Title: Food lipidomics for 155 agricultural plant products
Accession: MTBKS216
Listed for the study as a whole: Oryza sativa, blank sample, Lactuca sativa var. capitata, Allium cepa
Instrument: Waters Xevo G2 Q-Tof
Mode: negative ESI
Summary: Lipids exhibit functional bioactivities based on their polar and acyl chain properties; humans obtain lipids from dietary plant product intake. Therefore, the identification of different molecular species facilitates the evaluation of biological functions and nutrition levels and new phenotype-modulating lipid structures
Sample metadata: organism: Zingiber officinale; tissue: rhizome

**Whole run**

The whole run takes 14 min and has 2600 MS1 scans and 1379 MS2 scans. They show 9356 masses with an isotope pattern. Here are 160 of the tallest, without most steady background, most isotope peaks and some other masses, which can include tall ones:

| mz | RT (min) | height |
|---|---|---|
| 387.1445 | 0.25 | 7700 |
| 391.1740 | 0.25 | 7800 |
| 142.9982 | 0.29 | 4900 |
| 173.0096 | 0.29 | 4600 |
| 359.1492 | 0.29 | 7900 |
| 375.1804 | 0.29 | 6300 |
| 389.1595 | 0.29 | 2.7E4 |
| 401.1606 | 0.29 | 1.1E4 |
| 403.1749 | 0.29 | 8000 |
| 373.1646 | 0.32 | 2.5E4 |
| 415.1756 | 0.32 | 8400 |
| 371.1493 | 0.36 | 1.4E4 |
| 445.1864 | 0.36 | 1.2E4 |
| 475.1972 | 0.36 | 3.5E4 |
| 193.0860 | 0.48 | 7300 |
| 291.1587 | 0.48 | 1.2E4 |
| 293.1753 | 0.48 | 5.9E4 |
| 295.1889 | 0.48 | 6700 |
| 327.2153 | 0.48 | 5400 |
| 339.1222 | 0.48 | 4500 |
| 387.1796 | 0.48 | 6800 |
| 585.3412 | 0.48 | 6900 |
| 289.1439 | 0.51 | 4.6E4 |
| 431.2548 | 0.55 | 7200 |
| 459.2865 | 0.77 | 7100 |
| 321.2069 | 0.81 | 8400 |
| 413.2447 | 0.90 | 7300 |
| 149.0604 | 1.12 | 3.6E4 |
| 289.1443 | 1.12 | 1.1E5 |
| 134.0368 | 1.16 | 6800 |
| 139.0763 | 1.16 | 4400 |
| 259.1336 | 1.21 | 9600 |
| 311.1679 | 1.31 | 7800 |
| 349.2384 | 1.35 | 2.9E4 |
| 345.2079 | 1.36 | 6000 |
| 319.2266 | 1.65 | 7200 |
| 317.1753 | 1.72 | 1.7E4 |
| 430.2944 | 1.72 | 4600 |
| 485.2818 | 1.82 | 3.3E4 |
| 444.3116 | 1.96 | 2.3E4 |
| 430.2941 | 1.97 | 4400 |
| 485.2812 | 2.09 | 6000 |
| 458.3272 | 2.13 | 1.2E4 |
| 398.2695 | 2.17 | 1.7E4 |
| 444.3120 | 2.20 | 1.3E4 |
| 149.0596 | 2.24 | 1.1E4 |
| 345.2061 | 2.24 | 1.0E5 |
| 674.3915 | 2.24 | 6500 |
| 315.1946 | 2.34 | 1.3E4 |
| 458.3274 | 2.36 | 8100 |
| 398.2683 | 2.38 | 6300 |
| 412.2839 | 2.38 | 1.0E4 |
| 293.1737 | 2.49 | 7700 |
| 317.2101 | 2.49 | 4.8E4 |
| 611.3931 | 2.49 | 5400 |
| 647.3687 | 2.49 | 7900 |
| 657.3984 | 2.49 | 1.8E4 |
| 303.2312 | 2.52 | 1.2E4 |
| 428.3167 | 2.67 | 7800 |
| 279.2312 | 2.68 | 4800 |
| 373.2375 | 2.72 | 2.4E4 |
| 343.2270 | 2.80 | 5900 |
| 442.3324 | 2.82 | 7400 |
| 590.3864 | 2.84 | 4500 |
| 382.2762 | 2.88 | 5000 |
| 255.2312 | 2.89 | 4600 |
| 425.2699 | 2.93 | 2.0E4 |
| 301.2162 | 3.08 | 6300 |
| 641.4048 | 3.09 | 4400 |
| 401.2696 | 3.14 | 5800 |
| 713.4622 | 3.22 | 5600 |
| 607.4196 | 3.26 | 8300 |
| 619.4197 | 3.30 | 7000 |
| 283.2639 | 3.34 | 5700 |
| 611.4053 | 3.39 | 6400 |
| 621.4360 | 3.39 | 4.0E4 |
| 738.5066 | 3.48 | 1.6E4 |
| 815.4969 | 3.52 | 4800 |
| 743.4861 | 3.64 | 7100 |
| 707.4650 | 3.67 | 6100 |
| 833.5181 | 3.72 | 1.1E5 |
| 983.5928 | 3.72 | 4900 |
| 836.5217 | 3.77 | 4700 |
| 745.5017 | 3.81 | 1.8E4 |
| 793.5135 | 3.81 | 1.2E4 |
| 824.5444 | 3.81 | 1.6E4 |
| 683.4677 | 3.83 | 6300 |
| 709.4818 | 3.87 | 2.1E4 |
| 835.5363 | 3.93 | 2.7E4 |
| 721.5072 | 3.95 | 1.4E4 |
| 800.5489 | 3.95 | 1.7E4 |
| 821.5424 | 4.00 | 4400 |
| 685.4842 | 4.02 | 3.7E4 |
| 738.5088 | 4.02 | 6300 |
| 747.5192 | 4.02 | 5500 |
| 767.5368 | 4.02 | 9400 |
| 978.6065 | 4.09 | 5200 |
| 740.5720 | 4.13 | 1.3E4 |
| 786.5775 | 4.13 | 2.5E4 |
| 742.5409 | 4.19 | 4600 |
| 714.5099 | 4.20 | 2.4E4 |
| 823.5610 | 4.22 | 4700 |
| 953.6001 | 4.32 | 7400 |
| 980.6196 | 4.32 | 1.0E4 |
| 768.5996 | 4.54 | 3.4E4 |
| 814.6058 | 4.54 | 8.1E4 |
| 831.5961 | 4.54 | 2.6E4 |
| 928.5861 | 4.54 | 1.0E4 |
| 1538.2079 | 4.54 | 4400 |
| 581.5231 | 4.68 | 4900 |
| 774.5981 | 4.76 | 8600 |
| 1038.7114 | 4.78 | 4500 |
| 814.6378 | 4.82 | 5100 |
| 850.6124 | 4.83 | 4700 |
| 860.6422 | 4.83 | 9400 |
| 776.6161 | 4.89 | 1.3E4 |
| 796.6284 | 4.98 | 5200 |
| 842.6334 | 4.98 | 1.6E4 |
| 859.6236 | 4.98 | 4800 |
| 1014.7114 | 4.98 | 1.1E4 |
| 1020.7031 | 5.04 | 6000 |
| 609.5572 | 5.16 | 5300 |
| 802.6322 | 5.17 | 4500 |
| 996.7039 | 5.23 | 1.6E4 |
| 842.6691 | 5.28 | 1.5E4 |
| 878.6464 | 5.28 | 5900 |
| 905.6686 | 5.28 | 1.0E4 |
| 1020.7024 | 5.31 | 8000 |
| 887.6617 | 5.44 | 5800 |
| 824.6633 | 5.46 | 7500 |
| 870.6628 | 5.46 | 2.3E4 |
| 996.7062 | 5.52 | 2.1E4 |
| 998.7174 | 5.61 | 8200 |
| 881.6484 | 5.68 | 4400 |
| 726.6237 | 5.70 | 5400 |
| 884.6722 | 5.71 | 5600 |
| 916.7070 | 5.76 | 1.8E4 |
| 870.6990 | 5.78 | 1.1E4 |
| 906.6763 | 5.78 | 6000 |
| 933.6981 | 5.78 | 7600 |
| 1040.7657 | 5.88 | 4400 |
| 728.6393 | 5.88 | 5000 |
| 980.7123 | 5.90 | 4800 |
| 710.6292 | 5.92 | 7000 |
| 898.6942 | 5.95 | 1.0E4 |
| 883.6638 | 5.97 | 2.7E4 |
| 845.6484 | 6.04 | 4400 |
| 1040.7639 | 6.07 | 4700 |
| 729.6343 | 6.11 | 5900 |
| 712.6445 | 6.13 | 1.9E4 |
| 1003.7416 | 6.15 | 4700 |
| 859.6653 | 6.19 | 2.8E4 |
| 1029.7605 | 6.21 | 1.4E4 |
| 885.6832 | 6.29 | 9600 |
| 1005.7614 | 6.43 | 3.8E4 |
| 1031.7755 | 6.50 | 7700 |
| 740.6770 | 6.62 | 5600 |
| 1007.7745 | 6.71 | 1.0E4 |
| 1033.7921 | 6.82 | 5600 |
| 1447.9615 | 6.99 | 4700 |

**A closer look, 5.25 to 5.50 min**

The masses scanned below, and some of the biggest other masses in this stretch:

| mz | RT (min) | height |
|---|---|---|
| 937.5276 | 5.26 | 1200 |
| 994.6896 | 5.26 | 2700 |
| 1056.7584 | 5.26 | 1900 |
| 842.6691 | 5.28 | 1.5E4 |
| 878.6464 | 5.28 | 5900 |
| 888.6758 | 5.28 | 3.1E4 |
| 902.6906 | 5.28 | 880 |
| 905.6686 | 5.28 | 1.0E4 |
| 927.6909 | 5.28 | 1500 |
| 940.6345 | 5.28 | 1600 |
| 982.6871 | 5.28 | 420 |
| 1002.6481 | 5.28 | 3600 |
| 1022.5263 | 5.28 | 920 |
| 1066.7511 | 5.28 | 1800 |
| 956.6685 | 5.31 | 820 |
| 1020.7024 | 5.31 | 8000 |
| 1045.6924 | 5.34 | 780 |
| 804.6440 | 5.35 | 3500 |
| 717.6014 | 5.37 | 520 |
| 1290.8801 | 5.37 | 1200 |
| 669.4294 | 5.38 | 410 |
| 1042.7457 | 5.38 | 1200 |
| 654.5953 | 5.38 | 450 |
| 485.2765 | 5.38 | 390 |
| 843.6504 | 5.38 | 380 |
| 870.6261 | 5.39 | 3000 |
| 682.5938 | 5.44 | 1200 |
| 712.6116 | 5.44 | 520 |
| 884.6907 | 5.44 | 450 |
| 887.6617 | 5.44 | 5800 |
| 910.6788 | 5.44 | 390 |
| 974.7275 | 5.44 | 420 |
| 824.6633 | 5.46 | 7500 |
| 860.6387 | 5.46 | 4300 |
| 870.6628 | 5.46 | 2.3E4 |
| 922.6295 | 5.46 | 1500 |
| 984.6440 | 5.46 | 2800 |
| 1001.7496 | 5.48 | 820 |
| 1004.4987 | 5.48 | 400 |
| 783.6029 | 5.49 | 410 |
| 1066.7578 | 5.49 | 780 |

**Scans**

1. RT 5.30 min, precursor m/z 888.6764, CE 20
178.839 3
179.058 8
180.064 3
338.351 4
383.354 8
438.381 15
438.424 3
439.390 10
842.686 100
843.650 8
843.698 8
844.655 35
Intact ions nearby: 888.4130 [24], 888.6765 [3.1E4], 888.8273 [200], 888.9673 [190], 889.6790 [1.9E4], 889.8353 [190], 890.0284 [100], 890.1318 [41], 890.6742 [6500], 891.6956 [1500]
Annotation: Composition C49H94NO12-; not identified further.

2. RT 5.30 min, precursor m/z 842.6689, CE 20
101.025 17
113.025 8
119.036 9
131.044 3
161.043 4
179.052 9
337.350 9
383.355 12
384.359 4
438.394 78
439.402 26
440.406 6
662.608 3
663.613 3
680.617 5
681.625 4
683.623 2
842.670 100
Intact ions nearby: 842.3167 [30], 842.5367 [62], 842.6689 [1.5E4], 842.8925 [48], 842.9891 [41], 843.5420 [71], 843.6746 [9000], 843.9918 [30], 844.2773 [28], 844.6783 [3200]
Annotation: Appears at about the same time as scan 1, and the two masses fit one molecule, C48H93NO10, as [M+HCOO]- there and [M-H]- here. [M-H]- of HexCer 42:1;O4, C48H93NO10.
Annotated peaks:
842.670 C48H92NO10- precursor
681.625 C46H81O3-
680.617 C42H82NO5-
438.394 C27H52NO3-
383.355 C24H47O3-
337.350 C23H45O-
179.052 C13H7O-
119.036 C4H7O4-
113.025 C5H5O3-
101.025 C4H5O3-

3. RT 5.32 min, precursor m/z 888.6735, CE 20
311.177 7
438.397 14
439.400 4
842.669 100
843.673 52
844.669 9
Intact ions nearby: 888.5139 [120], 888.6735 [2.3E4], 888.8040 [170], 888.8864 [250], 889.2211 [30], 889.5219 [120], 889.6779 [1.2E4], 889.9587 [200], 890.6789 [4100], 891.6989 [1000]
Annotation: Elutes with scan 2, and the two masses fit one molecule, C48H93NO10, as [M-H]- there and [M+HCOO]- here. The ion is then C49H94NO12-.
Annotated peaks:
842.669 C48H92NO10- loss of CH2O2
438.397 C27H52NO3-
311.177 C24H23-

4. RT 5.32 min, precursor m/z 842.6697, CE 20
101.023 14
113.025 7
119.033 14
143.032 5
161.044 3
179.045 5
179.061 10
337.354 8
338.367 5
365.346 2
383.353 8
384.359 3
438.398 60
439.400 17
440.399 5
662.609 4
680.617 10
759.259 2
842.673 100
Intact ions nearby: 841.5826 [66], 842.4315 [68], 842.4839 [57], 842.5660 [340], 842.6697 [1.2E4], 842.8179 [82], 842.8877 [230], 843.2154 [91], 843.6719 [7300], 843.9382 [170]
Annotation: Comes out with scan 1, and together they fit one molecule, C48H93NO10, as [M+HCOO]- there and [M-H]- here. [M-H]- of HexCer 42:1;O4, C48H93NO10.
Annotated peaks:
842.673 C48H92NO10- precursor
680.617 C42H82NO5-
662.609 C42H80NO4-
438.398 C27H52NO3-
383.353 C24H47O3-
161.044 C6H9O5-
113.025 C5H5O3-
101.023 C4H5O3-

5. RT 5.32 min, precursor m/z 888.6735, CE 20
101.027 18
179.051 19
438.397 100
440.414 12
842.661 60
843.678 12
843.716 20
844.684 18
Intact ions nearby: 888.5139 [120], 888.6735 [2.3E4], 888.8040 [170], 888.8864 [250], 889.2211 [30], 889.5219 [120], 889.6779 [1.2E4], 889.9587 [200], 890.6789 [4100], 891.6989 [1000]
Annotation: Comes out with scan 2, and together they fit one molecule, C48H93NO10, as [M-H]- there and [M+HCOO]- here. The ion is then C49H94NO12-.
Annotated peaks:
844.684 C48H94NO10- loss of CO2
440.414 C27H54NO3-
438.397 C27H52NO3-
179.051 C13H7O-

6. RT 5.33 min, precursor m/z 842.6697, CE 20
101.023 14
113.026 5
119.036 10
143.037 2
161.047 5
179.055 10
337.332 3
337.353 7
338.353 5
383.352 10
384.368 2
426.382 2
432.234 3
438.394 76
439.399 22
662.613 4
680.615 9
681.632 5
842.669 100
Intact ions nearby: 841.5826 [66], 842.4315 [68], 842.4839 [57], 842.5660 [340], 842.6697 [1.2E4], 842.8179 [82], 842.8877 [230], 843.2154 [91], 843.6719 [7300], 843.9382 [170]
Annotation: Comes out with scan 1, and the two masses fit one molecule, C48H93NO10, as [M+HCOO]- there and [M-H]- here. [M-H]- of HexCer 42:1;O4, C48H93NO10.
Annotated peaks:
842.669 C48H92NO10- precursor
681.632 C43H85O5-
680.615 C42H82NO5-
662.613 C42H80NO4-
438.394 C27H52NO3-
383.352 C24H47O3-
179.055 C6H11O6-
161.047 C6H9O5-
119.036 C4H7O4-
101.023 C4H5O3-

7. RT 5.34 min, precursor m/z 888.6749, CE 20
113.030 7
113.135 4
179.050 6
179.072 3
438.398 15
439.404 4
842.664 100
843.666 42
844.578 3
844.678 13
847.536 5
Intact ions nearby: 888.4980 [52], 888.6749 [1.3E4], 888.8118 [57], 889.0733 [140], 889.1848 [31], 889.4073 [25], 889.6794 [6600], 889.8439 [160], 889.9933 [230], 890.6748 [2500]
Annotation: Elutes with scan 2, and the two masses fit one molecule, C48H93NO10, as [M-H]- there and [M+HCOO]- here. So this ion is probably C49H94NO12-.
Annotated peaks:
844.678 C48H94NO10- loss of CO2
842.664 C48H92NO10- loss of CH2O2
438.398 C27H52NO3-
179.050 C13H7O-
113.135 C8H17-

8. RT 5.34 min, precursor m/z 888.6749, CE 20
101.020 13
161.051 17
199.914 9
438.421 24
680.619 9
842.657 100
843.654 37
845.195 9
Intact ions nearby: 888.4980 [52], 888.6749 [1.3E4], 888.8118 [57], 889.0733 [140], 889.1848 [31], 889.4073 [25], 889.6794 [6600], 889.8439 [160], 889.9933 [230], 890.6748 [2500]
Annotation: Comes out with scan 2, and together they fit one molecule, C48H93NO10, as [M-H]- there and [M+HCOO]- here. So this ion is probably C49H94NO12-.
Annotated peaks:
843.654 C48H91O11- loss of CH3NO
680.619 C42H82NO5-

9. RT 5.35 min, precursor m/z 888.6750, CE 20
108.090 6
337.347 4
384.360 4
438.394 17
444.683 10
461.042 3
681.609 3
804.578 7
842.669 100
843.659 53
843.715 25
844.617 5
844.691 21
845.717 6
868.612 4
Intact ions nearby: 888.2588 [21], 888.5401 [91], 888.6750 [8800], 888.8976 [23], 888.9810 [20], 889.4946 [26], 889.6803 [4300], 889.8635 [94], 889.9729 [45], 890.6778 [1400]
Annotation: Appears at about the same time as scan 2, and together they fit one molecule, C48H93NO10, as [M-H]- there and [M+HCOO]- here. That would make the ion C49H94NO12-.
Annotated peaks:
844.691 C48H94NO10- loss of CO2
844.617 C46H86NO12- loss of C3H8
843.659 C48H91O11- loss of CH3NO
842.669 C48H92NO10- loss of CH2O2
804.578 C43H82NO12- loss of C6H12
438.394 C27H52NO3-
337.347 C23H45O-

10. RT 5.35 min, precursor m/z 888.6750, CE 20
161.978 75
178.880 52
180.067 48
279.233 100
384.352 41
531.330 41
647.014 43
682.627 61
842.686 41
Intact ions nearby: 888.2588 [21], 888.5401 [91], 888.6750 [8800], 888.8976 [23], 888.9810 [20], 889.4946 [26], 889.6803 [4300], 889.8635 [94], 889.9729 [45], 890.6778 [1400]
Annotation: Appears at about the same time as scan 2, and the two masses fit one molecule, C48H93NO10, as [M-H]- there and [M+HCOO]- here. The ion is then C49H94NO12-.
Annotated peaks:
384.352 C23H46NO3-
279.233 C18H31O2-
180.067 C9H10NO3-

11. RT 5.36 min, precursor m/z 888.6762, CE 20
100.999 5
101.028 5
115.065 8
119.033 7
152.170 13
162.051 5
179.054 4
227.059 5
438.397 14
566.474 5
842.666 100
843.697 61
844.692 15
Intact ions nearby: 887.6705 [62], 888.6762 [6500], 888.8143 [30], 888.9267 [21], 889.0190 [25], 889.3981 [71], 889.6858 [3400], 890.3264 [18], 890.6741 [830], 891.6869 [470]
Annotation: Elutes with scan 2, and together they fit one molecule, C48H93NO10, as [M-H]- there and [M+HCOO]- here. That would make the ion C49H94NO12-.
Annotated peaks:
844.692 C48H94NO10- loss of CO2
842.666 C48H92NO10- loss of CH2O2
566.474 C34H64NO5-
438.397 C27H52NO3-
119.033 C4H7O4-

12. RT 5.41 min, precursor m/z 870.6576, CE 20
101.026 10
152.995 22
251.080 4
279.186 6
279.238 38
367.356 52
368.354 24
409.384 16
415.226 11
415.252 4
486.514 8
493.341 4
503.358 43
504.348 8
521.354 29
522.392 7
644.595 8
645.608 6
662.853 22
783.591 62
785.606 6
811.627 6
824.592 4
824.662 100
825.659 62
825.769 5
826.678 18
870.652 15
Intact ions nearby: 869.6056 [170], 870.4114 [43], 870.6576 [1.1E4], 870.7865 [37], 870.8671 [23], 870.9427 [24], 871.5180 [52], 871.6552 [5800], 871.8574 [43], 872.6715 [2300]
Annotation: Ion formula probably C49H92NO11-. A better scan would help confirm this.
Annotated peaks:
826.678 C48H92NO9- loss of CO2
824.662 C48H90NO9- loss of CH2O2
811.627 C47H87O10- loss of C2H5NO
783.591 C45H83O10- loss of C4H9NO
645.608 C39H81O6-
644.595 C42H78NO3-
503.358 C27H51O8-
415.226 C28H31O3-
409.384 C30H49-
368.354 C23H46NO2-
367.356 C24H47O2-

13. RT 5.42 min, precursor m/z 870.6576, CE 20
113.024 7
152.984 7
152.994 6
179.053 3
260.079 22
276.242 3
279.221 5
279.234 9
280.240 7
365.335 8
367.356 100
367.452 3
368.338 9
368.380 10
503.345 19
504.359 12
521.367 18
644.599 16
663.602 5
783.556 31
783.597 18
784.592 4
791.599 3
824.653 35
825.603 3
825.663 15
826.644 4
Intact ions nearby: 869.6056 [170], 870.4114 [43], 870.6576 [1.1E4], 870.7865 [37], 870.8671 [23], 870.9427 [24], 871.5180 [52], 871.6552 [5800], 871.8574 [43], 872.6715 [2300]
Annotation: Ion formula probably C49H93NO9P-.
Annotated peaks:
824.653 C48H91NO7P- loss of CH2O2
783.556 C44H80O9P- loss of C5H13N
644.599 C42H78NO3-
367.356 C24H47O2-
279.234 C18H31O2-
152.994 C3H6O5P-
113.024 C5H5O3-

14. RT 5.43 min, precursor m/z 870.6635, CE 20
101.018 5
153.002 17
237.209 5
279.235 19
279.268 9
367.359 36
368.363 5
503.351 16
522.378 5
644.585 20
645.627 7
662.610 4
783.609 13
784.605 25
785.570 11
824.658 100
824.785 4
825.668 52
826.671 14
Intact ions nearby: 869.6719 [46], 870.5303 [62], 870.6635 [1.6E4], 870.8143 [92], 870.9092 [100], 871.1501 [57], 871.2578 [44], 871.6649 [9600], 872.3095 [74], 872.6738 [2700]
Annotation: Ion formula probably C49H92NO11-. Class: Sphingolipids.
Annotated peaks:
824.658 C48H90NO9- loss of CH2O2
785.570 C44H81O11- loss of C5H11N
784.605 C48H82NO7-
662.610 C42H80NO4-
645.627 C47H81-
644.585 C38H78NO6-
522.378 C30H52NO6-
367.359 C24H47O2-
279.268 C19H35O-
279.235 C18H31O2-

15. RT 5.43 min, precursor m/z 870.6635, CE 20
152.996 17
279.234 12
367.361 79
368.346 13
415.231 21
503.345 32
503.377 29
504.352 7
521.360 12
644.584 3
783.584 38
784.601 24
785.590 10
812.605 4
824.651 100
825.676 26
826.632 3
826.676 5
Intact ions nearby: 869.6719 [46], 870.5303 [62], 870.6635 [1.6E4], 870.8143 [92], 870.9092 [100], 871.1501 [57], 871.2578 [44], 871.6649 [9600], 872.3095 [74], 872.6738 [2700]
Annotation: Ion formula probably C49H92NO11-.
Annotated peaks:
785.590 C48H81O8-
504.352 C26H50NO8-
367.361 C24H47O2-
279.234 C18H31O2-

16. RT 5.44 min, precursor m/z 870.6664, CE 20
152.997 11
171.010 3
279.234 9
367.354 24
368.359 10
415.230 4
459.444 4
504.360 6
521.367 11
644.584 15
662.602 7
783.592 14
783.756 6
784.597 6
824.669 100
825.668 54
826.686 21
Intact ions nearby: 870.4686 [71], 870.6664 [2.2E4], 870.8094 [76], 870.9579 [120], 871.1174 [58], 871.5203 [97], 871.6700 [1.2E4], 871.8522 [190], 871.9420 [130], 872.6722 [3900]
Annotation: Ion formula probably C49H92NO11-.
Annotated peaks:
826.686 C48H92NO9- loss of CO2
824.669 C48H90NO9- loss of CH2O2
783.592 C45H83O10- loss of C4H9NO
644.584 C38H78NO6-
521.367 C27H53O9-
504.360 C26H50NO8-
459.444 C28H59O4-
367.354 C24H47O2-
279.234 C18H31O2-

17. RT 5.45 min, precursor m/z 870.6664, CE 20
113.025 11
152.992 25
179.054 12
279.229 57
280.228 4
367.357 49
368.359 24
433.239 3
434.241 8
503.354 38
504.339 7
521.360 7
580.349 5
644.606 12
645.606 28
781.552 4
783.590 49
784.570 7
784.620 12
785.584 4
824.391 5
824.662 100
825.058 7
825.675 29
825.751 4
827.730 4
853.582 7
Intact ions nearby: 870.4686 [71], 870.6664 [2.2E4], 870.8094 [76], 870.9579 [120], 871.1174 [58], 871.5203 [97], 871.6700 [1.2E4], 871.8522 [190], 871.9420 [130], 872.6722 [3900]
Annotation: Ion formula probably C49H92NO11-.
Annotated peaks:
824.662 C48H90NO9- loss of CH2O2
645.606 C39H81O6-
644.606 C42H78NO3-
503.354 C27H51O8-
434.241 C20H36NO9-
367.357 C24H47O2-
280.228 C17H30NO2-
179.054 C6H11O6-
113.025 C5H5O3-

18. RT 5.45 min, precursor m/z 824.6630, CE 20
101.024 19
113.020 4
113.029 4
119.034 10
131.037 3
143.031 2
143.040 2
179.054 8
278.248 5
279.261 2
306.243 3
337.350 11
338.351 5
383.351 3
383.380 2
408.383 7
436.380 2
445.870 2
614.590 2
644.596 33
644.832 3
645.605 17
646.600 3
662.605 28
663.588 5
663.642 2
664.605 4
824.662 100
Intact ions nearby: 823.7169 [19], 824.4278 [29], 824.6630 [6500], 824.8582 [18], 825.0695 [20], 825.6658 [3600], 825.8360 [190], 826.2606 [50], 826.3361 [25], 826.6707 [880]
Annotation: Appears at about the same time as scan 12, and the two masses fit one molecule, C48H91NO9, as [M+HCOO]- there and [M-H]- here. The ion is then C48H90NO9-.
Annotated peaks:
824.662 C48H90NO9- precursor
664.605 C45H78NO2-
663.642 C47H83O-
663.588 C42H79O5-
662.605 C42H80NO4-
644.596 C42H78NO3-
614.590 C41H76NO2-
436.380 C27H50NO3-
408.383 C26H50NO2-
383.351 C24H47O3-
337.350 C23H45O-
306.243 C19H32NO2-
278.248 C18H32NO-
119.034 C4H7O4-
101.024 C4H5O3-

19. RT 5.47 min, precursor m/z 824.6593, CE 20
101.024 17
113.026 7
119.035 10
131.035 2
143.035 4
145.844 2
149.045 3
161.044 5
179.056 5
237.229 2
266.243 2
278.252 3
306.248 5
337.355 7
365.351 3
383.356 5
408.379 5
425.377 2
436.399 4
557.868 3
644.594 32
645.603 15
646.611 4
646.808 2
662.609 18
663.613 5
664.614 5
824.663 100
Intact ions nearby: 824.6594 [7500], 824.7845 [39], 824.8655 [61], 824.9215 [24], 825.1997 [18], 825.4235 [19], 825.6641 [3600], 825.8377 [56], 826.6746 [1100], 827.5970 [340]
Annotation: Elutes with scan 12, and the two masses fit one molecule, C48H91NO9, as [M+HCOO]- there and [M-H]- here. Probably HexCer 42:2;O3, C48H91NO9, as [M-H]-.
Annotated peaks:
824.663 C48H90NO9- precursor
662.609 C42H80NO4-
646.611 C42H80NO3-
644.594 C42H78NO3-
436.399 C31H50N-
425.377 C30H49O-
278.252 C18H32NO-
179.056 C6H11O6-
161.044 C6H9O5-
149.045 C5H9O5-
143.035 C6H7O4-
131.035 C5H7O4-
119.035 C4H7O4-
101.024 C4H5O3-

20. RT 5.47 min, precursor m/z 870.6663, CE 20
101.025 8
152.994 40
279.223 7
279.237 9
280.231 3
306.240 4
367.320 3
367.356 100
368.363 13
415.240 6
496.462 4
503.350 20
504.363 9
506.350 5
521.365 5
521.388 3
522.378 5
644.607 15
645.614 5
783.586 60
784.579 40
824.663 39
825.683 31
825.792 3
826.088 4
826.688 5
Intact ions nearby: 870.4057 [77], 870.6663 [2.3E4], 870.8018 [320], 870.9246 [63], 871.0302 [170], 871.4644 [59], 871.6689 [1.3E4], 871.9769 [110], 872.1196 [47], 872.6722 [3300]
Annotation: Elutes with scan 19, and together they fit one molecule, C48H91NO9, as [M-H]- there and [M+HCOO]- here. The ion is then C49H92NO11-.
Annotated peaks:
824.663 C48H90NO9- loss of CH2O2
645.614 C43H81O3-
644.607 C46H78N-
522.378 C30H52NO6-
521.365 C27H53O9-
415.240 C32H31-
367.356 C24H47O2-
101.025 C4H5O3-

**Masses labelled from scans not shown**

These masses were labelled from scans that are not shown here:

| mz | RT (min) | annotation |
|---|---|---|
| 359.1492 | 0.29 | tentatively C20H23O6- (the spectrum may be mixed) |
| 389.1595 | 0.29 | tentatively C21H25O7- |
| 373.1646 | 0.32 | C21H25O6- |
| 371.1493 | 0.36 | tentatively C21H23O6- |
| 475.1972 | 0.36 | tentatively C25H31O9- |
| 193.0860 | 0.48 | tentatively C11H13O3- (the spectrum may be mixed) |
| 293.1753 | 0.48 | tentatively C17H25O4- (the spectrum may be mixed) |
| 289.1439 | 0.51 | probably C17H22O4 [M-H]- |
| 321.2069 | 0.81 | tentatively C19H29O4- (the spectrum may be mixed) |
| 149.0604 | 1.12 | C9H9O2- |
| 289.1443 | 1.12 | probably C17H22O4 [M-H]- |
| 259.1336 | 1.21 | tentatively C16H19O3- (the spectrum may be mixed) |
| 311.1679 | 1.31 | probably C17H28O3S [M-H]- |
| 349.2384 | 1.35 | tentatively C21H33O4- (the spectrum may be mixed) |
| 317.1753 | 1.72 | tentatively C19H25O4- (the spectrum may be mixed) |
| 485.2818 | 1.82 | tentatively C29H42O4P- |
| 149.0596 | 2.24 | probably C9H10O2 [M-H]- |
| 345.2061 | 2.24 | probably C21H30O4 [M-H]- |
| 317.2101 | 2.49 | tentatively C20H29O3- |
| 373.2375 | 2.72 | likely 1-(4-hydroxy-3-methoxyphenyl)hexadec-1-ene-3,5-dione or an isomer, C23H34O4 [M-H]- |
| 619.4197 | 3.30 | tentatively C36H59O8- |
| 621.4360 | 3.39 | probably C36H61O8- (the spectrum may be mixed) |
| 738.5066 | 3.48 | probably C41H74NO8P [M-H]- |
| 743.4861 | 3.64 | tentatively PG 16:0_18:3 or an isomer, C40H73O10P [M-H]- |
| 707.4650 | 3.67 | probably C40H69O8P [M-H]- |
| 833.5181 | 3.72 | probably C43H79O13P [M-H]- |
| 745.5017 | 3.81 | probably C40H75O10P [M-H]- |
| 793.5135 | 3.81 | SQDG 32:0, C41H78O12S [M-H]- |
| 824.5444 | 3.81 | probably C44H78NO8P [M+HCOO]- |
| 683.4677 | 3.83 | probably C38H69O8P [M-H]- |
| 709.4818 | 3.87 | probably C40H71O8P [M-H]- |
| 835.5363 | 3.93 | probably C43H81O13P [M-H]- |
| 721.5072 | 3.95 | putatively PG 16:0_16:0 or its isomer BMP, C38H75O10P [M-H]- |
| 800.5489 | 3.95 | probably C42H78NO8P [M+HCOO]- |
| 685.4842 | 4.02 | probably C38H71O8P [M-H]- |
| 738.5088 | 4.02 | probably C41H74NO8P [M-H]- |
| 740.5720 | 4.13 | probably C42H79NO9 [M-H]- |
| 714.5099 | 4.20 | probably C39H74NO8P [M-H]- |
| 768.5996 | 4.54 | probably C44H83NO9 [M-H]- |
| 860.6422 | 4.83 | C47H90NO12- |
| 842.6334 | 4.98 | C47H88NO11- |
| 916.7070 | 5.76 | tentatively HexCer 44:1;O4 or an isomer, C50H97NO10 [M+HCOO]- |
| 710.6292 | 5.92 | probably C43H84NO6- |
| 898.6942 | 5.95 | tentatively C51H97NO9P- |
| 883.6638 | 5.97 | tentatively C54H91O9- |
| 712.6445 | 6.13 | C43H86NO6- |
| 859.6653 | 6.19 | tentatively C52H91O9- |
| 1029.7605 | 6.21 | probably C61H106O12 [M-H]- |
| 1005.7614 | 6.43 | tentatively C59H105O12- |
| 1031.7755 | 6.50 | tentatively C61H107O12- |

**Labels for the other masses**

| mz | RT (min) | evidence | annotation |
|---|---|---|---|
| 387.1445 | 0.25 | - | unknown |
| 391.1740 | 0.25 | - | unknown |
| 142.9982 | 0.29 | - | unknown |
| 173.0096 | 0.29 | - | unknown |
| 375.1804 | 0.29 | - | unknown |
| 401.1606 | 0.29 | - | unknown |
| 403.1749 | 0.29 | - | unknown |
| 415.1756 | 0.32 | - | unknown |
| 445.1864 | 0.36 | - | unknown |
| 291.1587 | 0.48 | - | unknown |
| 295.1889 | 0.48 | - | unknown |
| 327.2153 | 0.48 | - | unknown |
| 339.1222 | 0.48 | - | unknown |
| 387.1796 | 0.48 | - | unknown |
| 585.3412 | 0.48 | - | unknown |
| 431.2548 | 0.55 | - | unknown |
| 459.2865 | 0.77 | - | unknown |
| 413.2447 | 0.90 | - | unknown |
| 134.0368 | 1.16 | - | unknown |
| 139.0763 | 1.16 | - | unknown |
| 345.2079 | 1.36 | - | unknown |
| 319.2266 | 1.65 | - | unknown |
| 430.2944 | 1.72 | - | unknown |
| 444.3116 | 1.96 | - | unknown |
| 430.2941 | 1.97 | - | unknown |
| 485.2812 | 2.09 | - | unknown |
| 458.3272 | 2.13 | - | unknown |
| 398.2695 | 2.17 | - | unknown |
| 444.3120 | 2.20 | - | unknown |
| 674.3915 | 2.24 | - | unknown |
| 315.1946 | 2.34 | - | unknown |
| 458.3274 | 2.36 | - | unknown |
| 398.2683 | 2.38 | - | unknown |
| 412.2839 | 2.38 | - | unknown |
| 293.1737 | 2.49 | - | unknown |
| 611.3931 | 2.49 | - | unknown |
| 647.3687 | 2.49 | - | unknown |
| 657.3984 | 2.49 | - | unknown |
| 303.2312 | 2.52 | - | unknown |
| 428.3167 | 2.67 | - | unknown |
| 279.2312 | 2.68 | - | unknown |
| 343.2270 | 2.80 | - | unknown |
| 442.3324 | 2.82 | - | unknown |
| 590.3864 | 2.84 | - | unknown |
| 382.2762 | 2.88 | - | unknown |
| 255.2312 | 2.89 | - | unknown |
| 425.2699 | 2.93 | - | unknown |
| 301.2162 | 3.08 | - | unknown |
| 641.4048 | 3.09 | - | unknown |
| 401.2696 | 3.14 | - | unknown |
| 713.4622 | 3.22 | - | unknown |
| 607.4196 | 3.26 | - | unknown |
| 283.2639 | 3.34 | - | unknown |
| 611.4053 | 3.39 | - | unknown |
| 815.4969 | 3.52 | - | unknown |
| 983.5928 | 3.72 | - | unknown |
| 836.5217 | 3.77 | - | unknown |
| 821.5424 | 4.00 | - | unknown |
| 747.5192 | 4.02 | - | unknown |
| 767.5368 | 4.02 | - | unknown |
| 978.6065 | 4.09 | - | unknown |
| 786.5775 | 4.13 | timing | probably [M+HCOO]- of the molecule that gives 740.5720 (C42H79NO9) |
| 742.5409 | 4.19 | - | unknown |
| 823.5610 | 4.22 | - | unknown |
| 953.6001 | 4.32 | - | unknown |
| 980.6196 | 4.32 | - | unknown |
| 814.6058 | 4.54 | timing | probably [M+HCOO]- of the molecule that gives 768.5996 (C44H83NO9) |
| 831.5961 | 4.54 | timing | probably [M+NO3]- of the molecule that gives 768.5996 (C44H83NO9) |
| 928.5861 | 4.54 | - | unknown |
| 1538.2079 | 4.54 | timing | probably [2M-H]- of the molecule that gives 768.5996 (C44H83NO9) |
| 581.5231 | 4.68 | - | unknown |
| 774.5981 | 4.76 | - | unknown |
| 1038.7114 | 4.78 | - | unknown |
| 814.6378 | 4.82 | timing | probably [M-H]- of the molecule that gives 860.6422 (C46H89NO10) |
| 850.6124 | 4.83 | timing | probably [M+Cl]- of the molecule that gives 860.6422 (C46H89NO10) |
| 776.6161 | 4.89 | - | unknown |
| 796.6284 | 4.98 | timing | probably [M-H]- of the molecule that gives 842.6334 (C46H87NO9) |
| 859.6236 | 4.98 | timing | probably [M+NO3]- of the molecule that gives 842.6334 (C46H87NO9) |
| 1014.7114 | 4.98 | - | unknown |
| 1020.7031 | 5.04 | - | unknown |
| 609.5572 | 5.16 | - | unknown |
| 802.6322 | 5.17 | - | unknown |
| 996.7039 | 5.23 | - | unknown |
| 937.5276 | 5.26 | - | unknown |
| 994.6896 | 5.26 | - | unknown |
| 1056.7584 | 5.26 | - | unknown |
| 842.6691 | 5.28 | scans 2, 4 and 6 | HexCer 42:1;O4, C48H93NO10 [M-H]- |
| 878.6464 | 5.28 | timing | probably [M+Cl]- of the molecule that gives 842.6691 (HexCer 42:1;O4) |
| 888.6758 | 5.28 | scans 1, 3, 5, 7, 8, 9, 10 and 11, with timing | probably [M+HCOO]- of the molecule that gives 842.6691 (HexCer 42:1;O4) |
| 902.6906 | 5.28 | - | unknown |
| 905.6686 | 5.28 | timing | probably [M+NO3]- of the molecule that gives 842.6691 (HexCer 42:1;O4) |
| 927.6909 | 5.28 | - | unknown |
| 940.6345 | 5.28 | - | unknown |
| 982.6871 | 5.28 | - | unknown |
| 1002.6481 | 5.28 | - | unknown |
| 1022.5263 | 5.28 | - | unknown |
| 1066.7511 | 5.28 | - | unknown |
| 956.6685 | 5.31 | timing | probably [M+CF3COO]- of the molecule that gives 842.6691 (HexCer 42:1;O4) |
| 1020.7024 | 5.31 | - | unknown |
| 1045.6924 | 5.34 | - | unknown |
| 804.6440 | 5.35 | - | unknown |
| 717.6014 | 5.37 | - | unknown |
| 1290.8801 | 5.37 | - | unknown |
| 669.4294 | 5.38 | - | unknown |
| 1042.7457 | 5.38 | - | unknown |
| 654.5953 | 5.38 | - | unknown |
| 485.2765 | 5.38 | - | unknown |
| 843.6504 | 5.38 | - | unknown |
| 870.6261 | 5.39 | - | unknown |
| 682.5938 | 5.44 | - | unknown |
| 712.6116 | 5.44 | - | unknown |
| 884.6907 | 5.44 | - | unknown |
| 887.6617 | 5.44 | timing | probably [M+NO3]- of the molecule that gives 824.6633 (likely HexCer 42:2;O3) |
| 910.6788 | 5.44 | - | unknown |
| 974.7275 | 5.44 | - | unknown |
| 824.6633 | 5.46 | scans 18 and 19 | likely HexCer 42:2;O3, C48H91NO9 [M-H]- |
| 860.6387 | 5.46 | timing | probably [M+Cl]- of the molecule that gives 824.6633 (likely HexCer 42:2;O3) |
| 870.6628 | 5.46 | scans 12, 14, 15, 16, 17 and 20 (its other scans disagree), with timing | probably [M+HCOO]- of the molecule that gives 824.6633 (likely HexCer 42:2;O3) |
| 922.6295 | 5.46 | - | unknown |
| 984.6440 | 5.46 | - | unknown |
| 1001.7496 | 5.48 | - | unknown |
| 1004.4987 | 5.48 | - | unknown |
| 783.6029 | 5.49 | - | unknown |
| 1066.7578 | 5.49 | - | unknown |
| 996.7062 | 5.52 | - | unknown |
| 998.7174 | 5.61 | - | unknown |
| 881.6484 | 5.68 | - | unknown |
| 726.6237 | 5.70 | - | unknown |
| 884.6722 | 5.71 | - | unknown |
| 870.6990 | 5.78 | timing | probably [M-H]- of the molecule that gives 916.7070 (tentatively HexCer 44:1;O4 or an isomer) |
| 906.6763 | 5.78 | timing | probably [M+Cl]- of the molecule that gives 916.7070 (tentatively HexCer 44:1;O4 or an isomer) |
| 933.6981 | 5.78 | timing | probably [M+NO3]- of the molecule that gives 916.7070 (tentatively HexCer 44:1;O4 or an isomer) |
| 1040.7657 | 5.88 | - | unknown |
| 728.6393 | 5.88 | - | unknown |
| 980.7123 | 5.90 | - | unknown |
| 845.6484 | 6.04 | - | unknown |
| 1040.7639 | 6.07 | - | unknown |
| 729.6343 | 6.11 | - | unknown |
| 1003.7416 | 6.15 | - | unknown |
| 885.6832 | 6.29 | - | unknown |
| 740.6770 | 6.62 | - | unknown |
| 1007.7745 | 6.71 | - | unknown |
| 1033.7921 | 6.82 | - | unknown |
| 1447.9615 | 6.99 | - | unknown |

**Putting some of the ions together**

- At 4.13 min, 2 masses probably come from one molecule, C42H79NO9: 740.5720 [M-H]- and 786.5775 [M+HCOO]-.
- At 4.54 min, 4 masses probably come from one molecule, C44H83NO9: 768.5996 [M-H]-, 814.6058 [M+HCOO]-, 831.5961 [M+NO3]- and 1538.2079 [2M-H]-.
- At 4.83 min, 3 masses probably come from one molecule, C46H89NO10: 860.6422 [M+HCOO]-, 814.6378 [M-H]- and 850.6124 [M+Cl]-.
- At 4.98 min, 3 masses probably come from one molecule, C46H87NO9: 842.6334 [M+HCOO]-, 796.6284 [M-H]- and 859.6236 [M+NO3]-.
- At 5.28 min, 5 masses probably come from one molecule, HexCer 42:1;O4 (C48H93NO10): 842.6691 [M-H]-, 888.6758 [M+HCOO]-, 878.6464 [M+Cl]-, 905.6686 [M+NO3]- and 956.6685 [M+CF3COO]-.
- At 5.46 min, 4 masses probably come from one molecule, likely HexCer 42:2;O3 (C48H91NO9): 824.6633 [M-H]-, 870.6628 [M+HCOO]-, 860.6387 [M+Cl]- and 887.6617 [M+NO3]-.
- At 5.76 min, 4 masses probably come from one molecule, tentatively HexCer 44:1;O4 or an isomer (C50H97NO10): 916.7070 [M+HCOO]-, 870.6990 [M-H]-, 906.6763 [M+Cl]- and 933.6981 [M+NO3]-.